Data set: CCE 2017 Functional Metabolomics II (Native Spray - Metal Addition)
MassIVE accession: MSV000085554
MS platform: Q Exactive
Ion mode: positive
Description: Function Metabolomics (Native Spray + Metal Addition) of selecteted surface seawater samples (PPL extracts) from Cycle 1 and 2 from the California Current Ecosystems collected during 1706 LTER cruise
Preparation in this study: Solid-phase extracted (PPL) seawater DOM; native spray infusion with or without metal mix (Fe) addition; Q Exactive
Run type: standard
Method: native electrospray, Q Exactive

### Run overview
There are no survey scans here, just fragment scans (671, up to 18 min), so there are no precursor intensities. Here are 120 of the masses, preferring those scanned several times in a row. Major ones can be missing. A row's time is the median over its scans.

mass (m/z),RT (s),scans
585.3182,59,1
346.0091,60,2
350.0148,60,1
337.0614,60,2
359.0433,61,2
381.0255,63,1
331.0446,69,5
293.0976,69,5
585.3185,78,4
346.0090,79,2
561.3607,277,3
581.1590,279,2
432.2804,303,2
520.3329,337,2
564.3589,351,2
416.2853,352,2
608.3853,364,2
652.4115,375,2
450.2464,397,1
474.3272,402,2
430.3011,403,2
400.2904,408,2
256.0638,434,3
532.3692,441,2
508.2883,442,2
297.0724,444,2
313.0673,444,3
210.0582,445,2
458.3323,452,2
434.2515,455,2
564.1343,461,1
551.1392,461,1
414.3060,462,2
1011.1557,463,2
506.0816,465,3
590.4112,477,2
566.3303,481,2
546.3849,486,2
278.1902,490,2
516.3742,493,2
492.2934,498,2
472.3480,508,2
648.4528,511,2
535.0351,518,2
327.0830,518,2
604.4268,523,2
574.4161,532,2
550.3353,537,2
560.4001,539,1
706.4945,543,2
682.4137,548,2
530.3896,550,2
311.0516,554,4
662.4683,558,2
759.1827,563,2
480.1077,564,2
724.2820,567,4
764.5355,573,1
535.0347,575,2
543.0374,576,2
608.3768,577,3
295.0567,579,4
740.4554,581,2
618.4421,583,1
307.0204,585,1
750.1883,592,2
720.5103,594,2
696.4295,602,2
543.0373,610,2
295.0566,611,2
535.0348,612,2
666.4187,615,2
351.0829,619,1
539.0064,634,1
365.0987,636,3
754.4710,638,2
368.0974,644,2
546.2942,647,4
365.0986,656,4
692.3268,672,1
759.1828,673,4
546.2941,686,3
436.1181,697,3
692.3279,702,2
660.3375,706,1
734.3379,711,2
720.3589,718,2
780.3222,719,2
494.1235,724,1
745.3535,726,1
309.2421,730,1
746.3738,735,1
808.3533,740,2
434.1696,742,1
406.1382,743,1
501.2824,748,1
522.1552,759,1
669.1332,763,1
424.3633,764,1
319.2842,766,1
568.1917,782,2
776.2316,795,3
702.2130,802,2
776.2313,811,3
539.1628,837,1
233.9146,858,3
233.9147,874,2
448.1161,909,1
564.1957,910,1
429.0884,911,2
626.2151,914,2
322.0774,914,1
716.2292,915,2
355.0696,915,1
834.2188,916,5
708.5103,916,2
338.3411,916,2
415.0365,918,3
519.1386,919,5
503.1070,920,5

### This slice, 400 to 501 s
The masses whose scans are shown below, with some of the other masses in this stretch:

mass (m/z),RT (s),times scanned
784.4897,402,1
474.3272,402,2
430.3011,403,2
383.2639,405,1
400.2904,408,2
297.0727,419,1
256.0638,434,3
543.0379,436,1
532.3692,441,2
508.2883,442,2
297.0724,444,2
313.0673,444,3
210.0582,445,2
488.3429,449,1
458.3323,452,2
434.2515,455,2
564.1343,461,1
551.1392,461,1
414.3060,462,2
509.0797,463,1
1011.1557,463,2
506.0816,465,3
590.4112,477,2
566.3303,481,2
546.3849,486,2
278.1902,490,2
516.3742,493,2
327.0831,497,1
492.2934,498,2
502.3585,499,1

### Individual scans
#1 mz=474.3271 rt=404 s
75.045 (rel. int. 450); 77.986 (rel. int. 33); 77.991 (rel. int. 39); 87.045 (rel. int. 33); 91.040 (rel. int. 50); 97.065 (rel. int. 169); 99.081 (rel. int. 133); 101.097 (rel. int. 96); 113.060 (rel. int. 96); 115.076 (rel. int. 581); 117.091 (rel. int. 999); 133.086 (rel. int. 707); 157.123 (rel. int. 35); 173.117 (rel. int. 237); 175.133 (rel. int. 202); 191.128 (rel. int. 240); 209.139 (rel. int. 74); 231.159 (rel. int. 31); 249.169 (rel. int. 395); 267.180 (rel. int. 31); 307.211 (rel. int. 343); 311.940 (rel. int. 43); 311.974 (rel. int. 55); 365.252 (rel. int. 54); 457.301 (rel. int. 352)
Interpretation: Ion C21H48NO10+, likely [M+NH4]+ of C21H44O10; structure open. (p = 0.99).
Fragment ions: m/z 75.045 C3H7O2+ | m/z 91.040 C3H7O3+ | m/z 97.065 C6H9O+ | m/z 99.081 C6H11O+ | m/z 101.097 C6H13O+ | m/z 113.060 C6H9O2+ | m/z 115.076 C6H11O2+ | m/z 117.091 C6H13O2+ | m/z 133.086 C6H13O3+ | m/z 173.117 C9H17O3+ | m/z 175.133 C9H19O3+ | m/z 191.128 C9H19O4+ | m/z 209.139 C9H21O5+ | m/z 249.169 C12H25O5+ | m/z 457.301 C21H45O10+ (loss of NH3)

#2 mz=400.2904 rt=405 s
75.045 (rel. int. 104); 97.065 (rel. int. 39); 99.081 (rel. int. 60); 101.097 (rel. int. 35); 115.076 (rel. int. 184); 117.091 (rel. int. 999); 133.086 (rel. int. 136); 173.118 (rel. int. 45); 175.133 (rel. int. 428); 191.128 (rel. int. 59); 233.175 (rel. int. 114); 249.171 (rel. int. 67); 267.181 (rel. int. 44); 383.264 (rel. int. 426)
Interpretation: Ion C18H42NO8+, likely [M+NH4]+ of C18H38O8; structure open. (p = 0.98).
Possible structures for C18H38O8 [M+NH4]+ (probability): CC(CO)OCC(C)OCC(C)OCC(C)OCC(C)OCC(O)CO (in silico), p=7% | CC(O)COC(C)COC(C)COC(C)COC(C)COCC(O)CO (in silico), p=4% | something else, p=89%
Fragment ions: m/z 75.045 C3H7O2+ | m/z 99.081 C6H11O+ | m/z 115.076 C6H11O2+ | m/z 117.091 C6H13O2+ | m/z 133.086 C6H13O3+ | m/z 173.118 C9H17O3+ | m/z 175.133 C9H19O3+ | m/z 191.128 C9H19O4+ | m/z 267.181 C12H27O6+ (loss of C6H15NO2) | m/z 383.264 C18H39O8+ (loss of NH3)

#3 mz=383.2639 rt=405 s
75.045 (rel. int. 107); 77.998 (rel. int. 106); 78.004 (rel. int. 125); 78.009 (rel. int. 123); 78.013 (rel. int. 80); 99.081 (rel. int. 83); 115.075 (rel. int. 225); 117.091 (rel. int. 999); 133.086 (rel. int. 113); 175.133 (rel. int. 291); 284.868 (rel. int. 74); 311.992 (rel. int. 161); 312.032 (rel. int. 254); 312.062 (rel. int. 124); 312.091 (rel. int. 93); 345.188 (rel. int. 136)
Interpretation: Comes out with scan 2, and together they fit one molecule, C18H38O8, as [M+NH4]+ there and [M+H]+ here. That would make the ion C18H39O8+.
Fragment ions: m/z 75.045 C3H7O2+ | m/z 99.081 C6H11O+ | m/z 115.075 C6H11O2+ | m/z 117.091 C6H13O2+ | m/z 133.086 C6H13O3+ | m/z 175.133 C9H19O3+

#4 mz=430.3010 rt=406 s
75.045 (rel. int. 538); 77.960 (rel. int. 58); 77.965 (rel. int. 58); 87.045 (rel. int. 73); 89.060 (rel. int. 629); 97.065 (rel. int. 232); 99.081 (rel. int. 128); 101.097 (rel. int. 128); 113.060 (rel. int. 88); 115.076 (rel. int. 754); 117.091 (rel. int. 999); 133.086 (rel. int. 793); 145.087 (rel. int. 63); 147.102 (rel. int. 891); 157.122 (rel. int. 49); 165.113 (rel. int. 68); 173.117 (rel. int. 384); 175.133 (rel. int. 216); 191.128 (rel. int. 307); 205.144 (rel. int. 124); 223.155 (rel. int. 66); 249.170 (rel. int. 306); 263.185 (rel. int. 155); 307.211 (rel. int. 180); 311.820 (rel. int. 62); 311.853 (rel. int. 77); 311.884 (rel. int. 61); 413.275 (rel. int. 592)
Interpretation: Ion C19H44NO9+, likely [M+NH4]+ of C19H40O9; structure open. (p = 0.99).
Fragment ions: m/z 75.045 C3H7O2+ | m/z 87.045 C4H7O2+ | m/z 89.060 C4H9O2+ | m/z 97.065 C6H9O+ | m/z 99.081 C6H11O+ | m/z 101.097 C6H13O+ | m/z 113.060 C6H9O2+ | m/z 115.076 C6H11O2+ | m/z 117.091 C6H13O2+ | m/z 133.086 C6H13O3+ | m/z 145.087 C7H13O3+ | m/z 147.102 C7H15O3+ | m/z 157.122 C9H17O2+ | m/z 165.113 C7H17O4+ | m/z 173.117 C9H17O3+ | m/z 175.133 C9H19O3+ | m/z 191.128 C9H19O4+ | m/z 205.144 C10H21O4+ | m/z 223.155 C10H23O5+ | m/z 413.275 C19H41O9+ (loss of NH3)

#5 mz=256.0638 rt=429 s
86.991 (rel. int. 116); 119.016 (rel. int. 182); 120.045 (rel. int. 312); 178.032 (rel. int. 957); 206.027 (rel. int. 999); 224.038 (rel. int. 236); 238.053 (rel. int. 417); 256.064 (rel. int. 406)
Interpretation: Ion C11H14NO4S+, likely [M+H]+ of C11H13NO4S; structure open. (p = 0.98).
Fragment ions: m/z 86.991 C3H3OS+ (loss of C8H11NO3) | m/z 119.016 C4H7O2S+ (loss of C7H7NO2) | m/z 120.045 C7H6NO+ (loss of C4H8O3S) | m/z 178.032 C9H8NOS+ (loss of C2H6O3) | m/z 206.027 C10H8NO2S+ | m/z 224.038 C10H10NO3S+ (loss of CH4O) | m/z 238.053 C11H12NO3S+ (loss of H2O) | m/z 256.064 C11H14NO4S+ (precursor)

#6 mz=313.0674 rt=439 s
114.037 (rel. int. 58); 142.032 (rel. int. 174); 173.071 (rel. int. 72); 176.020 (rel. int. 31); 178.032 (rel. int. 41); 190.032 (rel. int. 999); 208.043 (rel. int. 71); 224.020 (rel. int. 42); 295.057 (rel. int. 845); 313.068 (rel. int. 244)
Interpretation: Ion C13H17N2O3S2+, likely [M+H]+ of C13H16N2O3S2; structure open. (p = 0.99).
Possible structures for C13H16N2O3S2 [M+H]+ (probability): Oc1ccccc1C1=NC(C2NC(C(O)O)CS2)CS1 (in silico), p=18% | something else, p=82%
Fragment ions: m/z 114.037 C5H8NS+ (loss of C8H9NO3S) | m/z 142.032 C6H8NOS+ (loss of C7H9NO2S) | m/z 173.071 C10H9N2O+ (loss of C3H8O2S2) | m/z 178.032 C9H8NOS+ (loss of C4H9NO2S) | m/z 190.032 C10H8NOS+ (loss of C3H9NO2S) | m/z 208.043 C10H10NO2S+ (loss of C3H7NOS) | m/z 224.020 C10H10NOS2+ (loss of C3H7NO2) | m/z 295.057 C13H15N2O2S2+ (loss of H2O) | m/z 313.068 C13H17N2O3S2+ (precursor)

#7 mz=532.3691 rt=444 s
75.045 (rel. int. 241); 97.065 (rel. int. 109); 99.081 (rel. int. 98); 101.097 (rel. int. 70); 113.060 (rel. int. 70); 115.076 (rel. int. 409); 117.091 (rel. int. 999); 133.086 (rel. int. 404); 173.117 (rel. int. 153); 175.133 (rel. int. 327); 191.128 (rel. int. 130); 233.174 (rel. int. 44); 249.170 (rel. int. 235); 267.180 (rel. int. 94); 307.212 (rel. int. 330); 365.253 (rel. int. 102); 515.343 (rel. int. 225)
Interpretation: Ion C24H54NO11+, likely [M+NH4]+ of C24H50O11; structure open. (p = 0.99).
Fragment ions: m/z 75.045 C3H7O2+ | m/z 97.065 C6H9O+ | m/z 99.081 C6H11O+ | m/z 101.097 C6H13O+ | m/z 113.060 C6H9O2+ | m/z 115.076 C6H11O2+ | m/z 117.091 C6H13O2+ | m/z 133.086 C6H13O3+ | m/z 173.117 C9H17O3+ | m/z 175.133 C9H19O3+ | m/z 191.128 C9H19O4+ | m/z 249.170 C12H25O5+ | m/z 267.180 C12H27O6+ | m/z 515.343 C24H51O11+ (loss of NH3)

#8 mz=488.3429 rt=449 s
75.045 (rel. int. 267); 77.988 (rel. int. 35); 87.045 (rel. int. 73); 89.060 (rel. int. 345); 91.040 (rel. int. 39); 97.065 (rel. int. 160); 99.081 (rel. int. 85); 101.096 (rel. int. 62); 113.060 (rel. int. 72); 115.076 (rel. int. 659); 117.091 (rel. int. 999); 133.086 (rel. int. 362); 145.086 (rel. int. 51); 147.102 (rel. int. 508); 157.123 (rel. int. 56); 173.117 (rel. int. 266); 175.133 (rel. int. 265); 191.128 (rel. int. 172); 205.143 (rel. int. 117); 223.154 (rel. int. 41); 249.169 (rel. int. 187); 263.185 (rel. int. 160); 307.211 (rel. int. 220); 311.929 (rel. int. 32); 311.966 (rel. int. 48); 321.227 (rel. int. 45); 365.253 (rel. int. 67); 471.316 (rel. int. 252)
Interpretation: Ion C22H50NO10+, likely [M+NH4]+ of C22H46O10; structure open. (p = 0.99).
Fragment ions: m/z 75.045 C3H7O2+ | m/z 87.045 C4H7O2+ | m/z 89.060 C4H9O2+ | m/z 97.065 C6H9O+ | m/z 99.081 C6H11O+ | m/z 101.096 C6H13O+ | m/z 113.060 C6H9O2+ | m/z 115.076 C6H11O2+ | m/z 117.091 C6H13O2+ | m/z 133.086 C6H13O3+ | m/z 145.086 C7H13O3+ | m/z 147.102 C7H15O3+ | m/z 157.123 C9H17O2+ | m/z 173.117 C9H17O3+ | m/z 175.133 C9H19O3+ | m/z 191.128 C9H19O4+ | m/z 223.154 C10H23O5+ | m/z 263.185 C13H27O5+ | m/z 471.316 C22H47O10+ (loss of NH3)

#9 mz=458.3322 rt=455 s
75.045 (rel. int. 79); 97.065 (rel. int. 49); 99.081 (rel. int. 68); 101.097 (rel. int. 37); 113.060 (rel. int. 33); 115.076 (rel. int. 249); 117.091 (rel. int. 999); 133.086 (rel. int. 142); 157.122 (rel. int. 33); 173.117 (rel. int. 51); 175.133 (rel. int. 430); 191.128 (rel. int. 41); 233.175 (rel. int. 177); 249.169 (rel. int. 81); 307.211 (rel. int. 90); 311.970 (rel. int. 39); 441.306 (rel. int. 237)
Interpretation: Ion C21H48NO9+, likely [M+NH4]+ of C21H44O9; structure open. (p = 0.99).
Possible structures for C21H44O9 [M+NH4]+ (probability): CC(CO)OCC(C)OCC(C)OCC(C)OCC(C)OCC(C)OCC(O)CO, p=15% | CC(O)COC(C)COC(C)COC(C)COC(C)COC(C)COCC(O)CO, p=6% | something else, p=79%
Fragment ions: m/z 75.045 C3H7O2+ | m/z 97.065 C6H9O+ | m/z 99.081 C6H11O+ | m/z 115.076 C6H11O2+ | m/z 117.091 C6H13O2+ | m/z 133.086 C6H13O3+ | m/z 173.117 C9H17O3+ | m/z 175.133 C9H19O3+ | m/z 191.128 C9H19O4+ | m/z 233.175 C12H25O4+ | m/z 249.169 C12H25O5+ | m/z 441.306 C21H45O9+ (loss of NH3)

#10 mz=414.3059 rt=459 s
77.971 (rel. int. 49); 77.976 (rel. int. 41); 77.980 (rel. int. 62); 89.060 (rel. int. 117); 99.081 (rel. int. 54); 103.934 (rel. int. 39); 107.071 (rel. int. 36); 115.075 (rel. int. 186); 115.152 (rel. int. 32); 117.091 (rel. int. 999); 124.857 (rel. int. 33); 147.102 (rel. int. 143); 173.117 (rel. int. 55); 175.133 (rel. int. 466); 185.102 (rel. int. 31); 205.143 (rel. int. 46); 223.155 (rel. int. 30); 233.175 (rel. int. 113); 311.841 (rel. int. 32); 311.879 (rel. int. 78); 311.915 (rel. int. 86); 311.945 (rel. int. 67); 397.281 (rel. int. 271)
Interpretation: Ion C19H44NO8+, likely [M+NH4]+ of C19H40O8; structure open. (p = 0.95).
Possible structures for C19H40O8 [M+NH4]+ (probability): CC(CO)OCC(C)OCC(C)OCC(C)OCC(C)OCCOCCO (in silico), p=12% | COCC(O)COC(C)COC(C)COC(C)COC(C)COC(C)CO, p=5% | OCCCOCCCOCCCOCCCOCCCOCCOCCO (in silico), p=3% | something else, p=80%
Fragment ions: m/z 89.060 C4H9O2+ | m/z 99.081 C6H11O+ | m/z 115.075 C6H11O2+ | m/z 117.091 C6H13O2+ | m/z 147.102 C7H15O3+ | m/z 173.117 C9H17O3+ | m/z 175.133 C9H19O3+ | m/z 397.281 C19H41O8+ (loss of NH3)

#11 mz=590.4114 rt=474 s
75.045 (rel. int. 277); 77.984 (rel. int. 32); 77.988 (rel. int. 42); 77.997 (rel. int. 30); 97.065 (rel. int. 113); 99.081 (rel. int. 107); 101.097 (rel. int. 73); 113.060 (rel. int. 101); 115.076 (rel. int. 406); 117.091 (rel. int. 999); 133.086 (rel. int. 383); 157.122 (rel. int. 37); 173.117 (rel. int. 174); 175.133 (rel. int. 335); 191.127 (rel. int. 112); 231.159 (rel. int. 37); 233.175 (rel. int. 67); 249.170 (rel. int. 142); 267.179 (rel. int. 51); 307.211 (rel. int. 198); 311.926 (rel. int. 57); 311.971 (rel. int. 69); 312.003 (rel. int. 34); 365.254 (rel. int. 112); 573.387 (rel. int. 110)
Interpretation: Ion C27H60NO12+, likely [M+NH4]+ of C27H56O12; structure open. (p = 0.97).
Fragment ions: m/z 75.045 C3H7O2+ | m/z 97.065 C6H9O+ | m/z 99.081 C6H11O+ | m/z 101.097 C6H13O+ | m/z 113.060 C6H9O2+ | m/z 115.076 C6H11O2+ | m/z 117.091 C6H13O2+ | m/z 133.086 C6H13O3+ | m/z 173.117 C9H17O3+ | m/z 175.133 C9H19O3+ | m/z 233.175 C12H25O4+ | m/z 249.170 C12H25O5+ | m/z 307.211 C15H31O6+ | m/z 573.387 C27H57O12+ (loss of NH3)

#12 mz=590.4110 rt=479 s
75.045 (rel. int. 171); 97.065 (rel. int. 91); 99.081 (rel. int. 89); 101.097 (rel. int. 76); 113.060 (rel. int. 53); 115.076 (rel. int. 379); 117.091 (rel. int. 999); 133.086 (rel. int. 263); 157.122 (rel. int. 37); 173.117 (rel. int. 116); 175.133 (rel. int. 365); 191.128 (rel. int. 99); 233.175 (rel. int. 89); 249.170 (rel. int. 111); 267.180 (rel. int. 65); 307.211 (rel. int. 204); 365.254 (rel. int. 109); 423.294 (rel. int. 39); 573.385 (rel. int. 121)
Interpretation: Ion C27H60NO12+, likely [M+NH4]+ of C27H56O12; structure open. (p = 0.98).
Fragment ions: m/z 75.045 C3H7O2+ | m/z 97.065 C6H9O+ | m/z 99.081 C6H11O+ | m/z 101.097 C6H13O+ | m/z 113.060 C6H9O2+ | m/z 115.076 C6H11O2+ | m/z 117.091 C6H13O2+ | m/z 133.086 C6H13O3+ | m/z 173.117 C9H17O3+ | m/z 175.133 C9H19O3+ | m/z 191.128 C9H19O4+ | m/z 233.175 C12H25O4+ | m/z 249.170 C12H25O5+ | m/z 267.180 C12H27O6+ | m/z 307.211 C15H31O6+ | m/z 573.385 C27H57O12+ (loss of NH3)

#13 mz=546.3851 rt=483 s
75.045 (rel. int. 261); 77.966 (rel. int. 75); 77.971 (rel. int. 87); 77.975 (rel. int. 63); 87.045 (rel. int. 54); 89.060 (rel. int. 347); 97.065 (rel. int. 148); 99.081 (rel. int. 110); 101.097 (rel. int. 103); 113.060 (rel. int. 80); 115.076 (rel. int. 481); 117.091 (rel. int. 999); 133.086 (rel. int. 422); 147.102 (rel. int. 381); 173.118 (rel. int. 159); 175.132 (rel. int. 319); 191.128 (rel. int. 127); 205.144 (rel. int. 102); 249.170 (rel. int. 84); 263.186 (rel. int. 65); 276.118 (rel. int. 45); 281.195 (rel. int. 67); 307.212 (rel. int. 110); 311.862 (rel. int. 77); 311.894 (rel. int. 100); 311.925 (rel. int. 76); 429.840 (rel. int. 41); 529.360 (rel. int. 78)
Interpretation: Ion C25H56NO11+, likely [M+NH4]+ of C25H52O11; structure open. (p = 0.98).
Fragment ions: m/z 75.045 C3H7O2+ | m/z 87.045 C4H7O2+ | m/z 89.060 C4H9O2+ | m/z 97.065 C6H9O+ | m/z 99.081 C6H11O+ | m/z 101.097 C6H13O+ | m/z 113.060 C6H9O2+ | m/z 115.076 C6H11O2+ | m/z 117.091 C6H13O2+ | m/z 133.086 C6H13O3+ | m/z 147.102 C7H15O3+ | m/z 173.118 C9H17O3+ | m/z 191.128 C9H19O4+ | m/z 205.144 C10H21O4+ | m/z 249.170 C12H25O5+ | m/z 263.186 C13H27O5+ | m/z 529.360 C25H53O11+ (loss of NH3)

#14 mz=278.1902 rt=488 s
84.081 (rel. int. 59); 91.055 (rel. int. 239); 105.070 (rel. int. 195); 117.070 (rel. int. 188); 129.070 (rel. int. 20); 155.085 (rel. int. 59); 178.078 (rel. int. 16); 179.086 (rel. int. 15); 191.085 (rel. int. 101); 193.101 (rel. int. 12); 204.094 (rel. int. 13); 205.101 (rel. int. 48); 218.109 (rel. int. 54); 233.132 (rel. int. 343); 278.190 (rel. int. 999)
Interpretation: Level 2: Amitriptyline | C20H23N | [M+H]+ | CN(C)CCC=C1c2ccccc2CCc2ccccc21.
Fragment ions: m/z 84.081 C5H10N+ (loss of C15H14) | m/z 91.055 C7H7+ benzyl/tropylium | m/z 105.070 C8H9+ (loss of C12H15N) | m/z 117.070 C9H9+ (loss of C11H15N) | m/z 129.070 C10H9+ (loss of C10H15N) | m/z 155.085 C12H11+ (loss of C8H13N) | m/z 179.086 C14H11+ (loss of C6H13N) | m/z 191.085 C15H11+ (loss of C5H13N) | m/z 193.101 C15H13+ (loss of C5H11N) | m/z 205.101 C16H13+ (piece *C=C1c2ccccc2CCc2ccccc21) | m/z 218.109 C17H14+• | m/z 233.132 C18H17+ (loss of C2H7N) | m/z 278.190 C20H24N+ (precursor)

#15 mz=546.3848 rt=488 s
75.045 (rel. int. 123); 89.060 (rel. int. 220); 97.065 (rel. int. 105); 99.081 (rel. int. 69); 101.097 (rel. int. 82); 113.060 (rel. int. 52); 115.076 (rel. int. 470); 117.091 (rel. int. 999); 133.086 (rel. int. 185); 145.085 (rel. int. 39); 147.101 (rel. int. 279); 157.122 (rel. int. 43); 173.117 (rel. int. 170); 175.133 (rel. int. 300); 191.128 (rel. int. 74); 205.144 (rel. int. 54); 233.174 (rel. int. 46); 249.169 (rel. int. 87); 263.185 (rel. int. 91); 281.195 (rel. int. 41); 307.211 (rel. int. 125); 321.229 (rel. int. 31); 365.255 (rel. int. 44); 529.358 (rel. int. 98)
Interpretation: Ion C25H56NO11+, likely [M+NH4]+ of C25H52O11; structure open. (p = 0.99).
Fragment ions: m/z 75.045 C3H7O2+ | m/z 89.060 C4H9O2+ | m/z 97.065 C6H9O+ | m/z 99.081 C6H11O+ | m/z 101.097 C6H13O+ | m/z 113.060 C6H9O2+ | m/z 115.076 C6H11O2+ | m/z 117.091 C6H13O2+ | m/z 133.086 C6H13O3+ | m/z 147.101 C7H15O3+ | m/z 157.122 C9H17O2+ | m/z 173.117 C9H17O3+ | m/z 175.133 C9H19O3+ | m/z 191.128 C9H19O4+ | m/z 205.144 C10H21O4+ | m/z 249.169 C12H25O5+ | m/z 529.358 C25H53O11+ (loss of NH3)

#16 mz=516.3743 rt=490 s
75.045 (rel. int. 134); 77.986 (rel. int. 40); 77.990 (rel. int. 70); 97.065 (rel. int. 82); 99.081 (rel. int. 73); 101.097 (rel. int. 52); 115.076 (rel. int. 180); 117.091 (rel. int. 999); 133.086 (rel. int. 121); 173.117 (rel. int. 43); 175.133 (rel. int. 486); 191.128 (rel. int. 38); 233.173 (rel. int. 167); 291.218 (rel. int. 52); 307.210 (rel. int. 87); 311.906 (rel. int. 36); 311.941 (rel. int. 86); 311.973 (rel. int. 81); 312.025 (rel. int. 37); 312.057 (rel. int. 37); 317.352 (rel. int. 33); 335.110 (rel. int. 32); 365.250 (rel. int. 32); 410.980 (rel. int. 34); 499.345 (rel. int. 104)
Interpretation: Ion C24H54NO10+, likely [M+NH4]+ of C24H50O10; structure open. (p = 0.94).
Fragment ions: m/z 75.045 C3H7O2+ | m/z 97.065 C6H9O+ | m/z 99.081 C6H11O+ | m/z 101.097 C6H13O+ | m/z 115.076 C6H11O2+ | m/z 117.091 C6H13O2+ | m/z 133.086 C6H13O3+ | m/z 173.117 C9H17O3+ | m/z 175.133 C9H19O3+

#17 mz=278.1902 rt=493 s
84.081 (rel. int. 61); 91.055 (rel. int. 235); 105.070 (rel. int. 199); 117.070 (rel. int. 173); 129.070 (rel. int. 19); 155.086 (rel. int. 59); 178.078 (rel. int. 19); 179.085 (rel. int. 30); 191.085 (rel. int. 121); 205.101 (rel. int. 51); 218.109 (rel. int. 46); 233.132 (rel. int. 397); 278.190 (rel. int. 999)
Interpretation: Putatively Amitriptyline (C20H23N, [M+H]+): CN(C)CCC=C1c2ccccc2CCc2ccccc21.
Fragment ions: m/z 84.081 C5H10N+ (loss of C15H14) | m/z 91.055 C7H7+ benzyl/tropylium | m/z 105.070 C8H9+ (loss of C12H15N) | m/z 117.070 C9H9+ (loss of C11H15N) | m/z 129.070 C10H9+ (loss of C10H15N) | m/z 155.086 C12H11+ (loss of C8H13N) | m/z 179.085 C14H11+ (loss of C6H13N) | m/z 191.085 C15H11+ (loss of C5H13N) | m/z 205.101 C16H13+ (piece *C=C1c2ccccc2CCc2ccccc21) | m/z 218.109 C17H14+• | m/z 233.132 C18H17+ (loss of C2H7N) | m/z 278.190 C20H24N+ (precursor)

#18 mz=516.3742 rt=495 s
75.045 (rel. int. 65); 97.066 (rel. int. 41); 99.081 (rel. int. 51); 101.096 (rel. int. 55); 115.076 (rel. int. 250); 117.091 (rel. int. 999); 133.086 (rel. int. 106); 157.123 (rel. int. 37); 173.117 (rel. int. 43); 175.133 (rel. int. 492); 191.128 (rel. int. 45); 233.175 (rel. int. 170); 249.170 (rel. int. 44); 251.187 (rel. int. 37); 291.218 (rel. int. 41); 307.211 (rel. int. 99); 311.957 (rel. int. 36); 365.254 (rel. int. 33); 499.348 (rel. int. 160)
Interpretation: Ion C24H54NO10+, likely [M+NH4]+ of C24H50O10; structure open. (p = 0.96).
Fragment ions: m/z 75.045 C3H7O2+ | m/z 97.066 C6H9O+ | m/z 99.081 C6H11O+ | m/z 101.096 C6H13O+ | m/z 115.076 C6H11O2+ | m/z 117.091 C6H13O2+ | m/z 133.086 C6H13O3+ | m/z 173.117 C9H17O3+ | m/z 175.133 C9H19O3+ | m/z 191.128 C9H19O4+ | m/z 233.175 C12H25O4+ | m/z 249.170 C12H25O5+ | m/z 499.348 C24H51O10+ (loss of NH3)

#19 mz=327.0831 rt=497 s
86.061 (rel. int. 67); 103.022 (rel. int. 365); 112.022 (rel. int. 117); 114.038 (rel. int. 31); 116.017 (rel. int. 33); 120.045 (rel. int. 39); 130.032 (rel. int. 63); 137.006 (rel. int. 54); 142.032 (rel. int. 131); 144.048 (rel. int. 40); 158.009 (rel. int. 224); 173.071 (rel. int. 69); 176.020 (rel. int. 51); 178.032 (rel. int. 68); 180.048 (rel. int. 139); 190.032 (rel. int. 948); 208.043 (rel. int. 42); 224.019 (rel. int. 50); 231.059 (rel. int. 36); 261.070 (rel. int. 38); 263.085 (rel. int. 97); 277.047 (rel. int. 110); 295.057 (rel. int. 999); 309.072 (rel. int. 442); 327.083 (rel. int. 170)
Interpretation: Ion C14H19N2O3S2+, likely [M+H]+ of C14H18N2O3S2; structure open. (p = 1.00).
Possible structures for C14H18N2O3S2 [M+H]+ (probability): COC(O)C1CSC(C2CSC(c3ccccc3O)=N2)N1 (in silico), p=20% | something else, p=80%
Fragment ions: m/z 86.061 C4H8NO+ | m/z 103.022 C4H7OS+ | m/z 112.022 C5H6NS+ | m/z 130.032 C5H8NOS+ (loss of C9H11NO2S) | m/z 137.006 C7H5OS+ (loss of C7H14N2O2S) | m/z 142.032 C6H8NOS+ (loss of C8H11NO2S) | m/z 144.048 C6H10NOS+ (loss of C8H9NO2S) | m/z 158.009 C6H8NS2+ (loss of C8H11NO3) | m/z 173.071 C10H9N2O+ (loss of C4H10O2S2) | m/z 176.020 C6H10NOS2+ (loss of C8H9NO2) | m/z 178.032 C9H8NOS+ (loss of C5H11NO2S) | m/z 180.048 C9H10NOS+ (loss of C5H9NO2S) | m/z 190.032 C10H8NOS+ (loss of C4H11NO2S) | m/z 208.043 C10H10NO2S+ (loss of C4H9NOS) | m/z 263.085 C13H15N2O2S+ (loss of CH4OS) | m/z 277.047 C13H13N2OS2+ | m/z 295.057 C13H15N2O2S2+ (loss of CH4O) | m/z 309.072 C14H17N2O2S2+ (loss of H2O) | m/z 327.083 C14H19N2O3S2+ (precursor)

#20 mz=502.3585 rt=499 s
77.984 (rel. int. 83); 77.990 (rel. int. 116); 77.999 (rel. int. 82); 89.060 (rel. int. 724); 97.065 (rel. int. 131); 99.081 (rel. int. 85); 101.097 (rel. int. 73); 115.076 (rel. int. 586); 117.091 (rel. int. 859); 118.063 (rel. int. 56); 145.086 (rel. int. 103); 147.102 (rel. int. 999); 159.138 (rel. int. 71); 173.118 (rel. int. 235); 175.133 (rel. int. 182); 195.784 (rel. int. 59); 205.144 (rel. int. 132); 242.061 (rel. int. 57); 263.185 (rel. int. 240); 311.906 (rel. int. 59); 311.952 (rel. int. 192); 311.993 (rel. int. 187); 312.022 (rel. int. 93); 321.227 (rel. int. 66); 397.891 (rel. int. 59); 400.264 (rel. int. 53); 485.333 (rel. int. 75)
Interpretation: Ion C23H52NO10+, likely [M+NH4]+ of C23H48O10; structure open. (p = 0.97).
Fragment ions: m/z 89.060 C4H9O2+ | m/z 97.065 C6H9O+ | m/z 99.081 C6H11O+ | m/z 101.097 C6H13O+ | m/z 115.076 C6H11O2+ | m/z 117.091 C6H13O2+ | m/z 145.086 C7H13O3+ | m/z 147.102 C7H15O3+ | m/z 159.138 C9H19O2+ | m/z 173.118 C9H17O3+ | m/z 175.133 C9H19O3+ | m/z 205.144 C10H21O4+ | m/z 263.185 C13H27O5+ | m/z 485.333 C23H49O10+ (loss of NH3)

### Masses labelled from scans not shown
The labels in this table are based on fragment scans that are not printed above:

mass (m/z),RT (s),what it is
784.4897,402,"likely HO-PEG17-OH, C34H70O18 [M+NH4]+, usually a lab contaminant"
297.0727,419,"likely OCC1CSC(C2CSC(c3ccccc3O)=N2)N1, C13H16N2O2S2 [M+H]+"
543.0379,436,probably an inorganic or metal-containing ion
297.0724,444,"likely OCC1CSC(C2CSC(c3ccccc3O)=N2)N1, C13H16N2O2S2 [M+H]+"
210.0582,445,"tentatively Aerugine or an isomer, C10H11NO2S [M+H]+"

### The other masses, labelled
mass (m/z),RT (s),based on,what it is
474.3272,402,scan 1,probably C21H44O10 [M+NH4]+
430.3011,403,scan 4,probably C19H40O9 [M+NH4]+
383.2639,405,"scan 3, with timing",probably [M+H]+ of the molecule that gives 400.2904 (C18H38O8)
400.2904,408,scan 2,probably C18H38O8 [M+NH4]+
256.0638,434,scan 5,probably C11H13NO4S [M+H]+
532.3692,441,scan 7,probably C24H50O11 [M+NH4]+
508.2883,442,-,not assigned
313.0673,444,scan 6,probably C13H16N2O3S2 [M+H]+
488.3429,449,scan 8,probably C22H46O10 [M+NH4]+
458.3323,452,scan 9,probably C21H44O9 [M+NH4]+
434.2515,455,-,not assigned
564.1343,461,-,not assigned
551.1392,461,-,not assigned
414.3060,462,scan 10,probably C19H40O8 [M+NH4]+
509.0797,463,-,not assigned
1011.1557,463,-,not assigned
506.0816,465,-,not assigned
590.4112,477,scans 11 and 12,probably C27H56O12 [M+NH4]+
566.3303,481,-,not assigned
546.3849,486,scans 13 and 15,probably C25H52O11 [M+NH4]+
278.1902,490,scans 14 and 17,"putatively Amitriptyline, C20H23N [M+H]+"
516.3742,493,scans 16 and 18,probably C24H50O10 [M+NH4]+
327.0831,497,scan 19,probably C14H18N2O3S2 [M+H]+
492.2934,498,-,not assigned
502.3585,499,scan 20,probably C23H48O10 [M+NH4]+

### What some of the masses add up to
- At 408 s, 2 masses probably come from one molecule, C18H38O8: 400.2904 [M+NH4]+ and 383.2639 [M+H]+.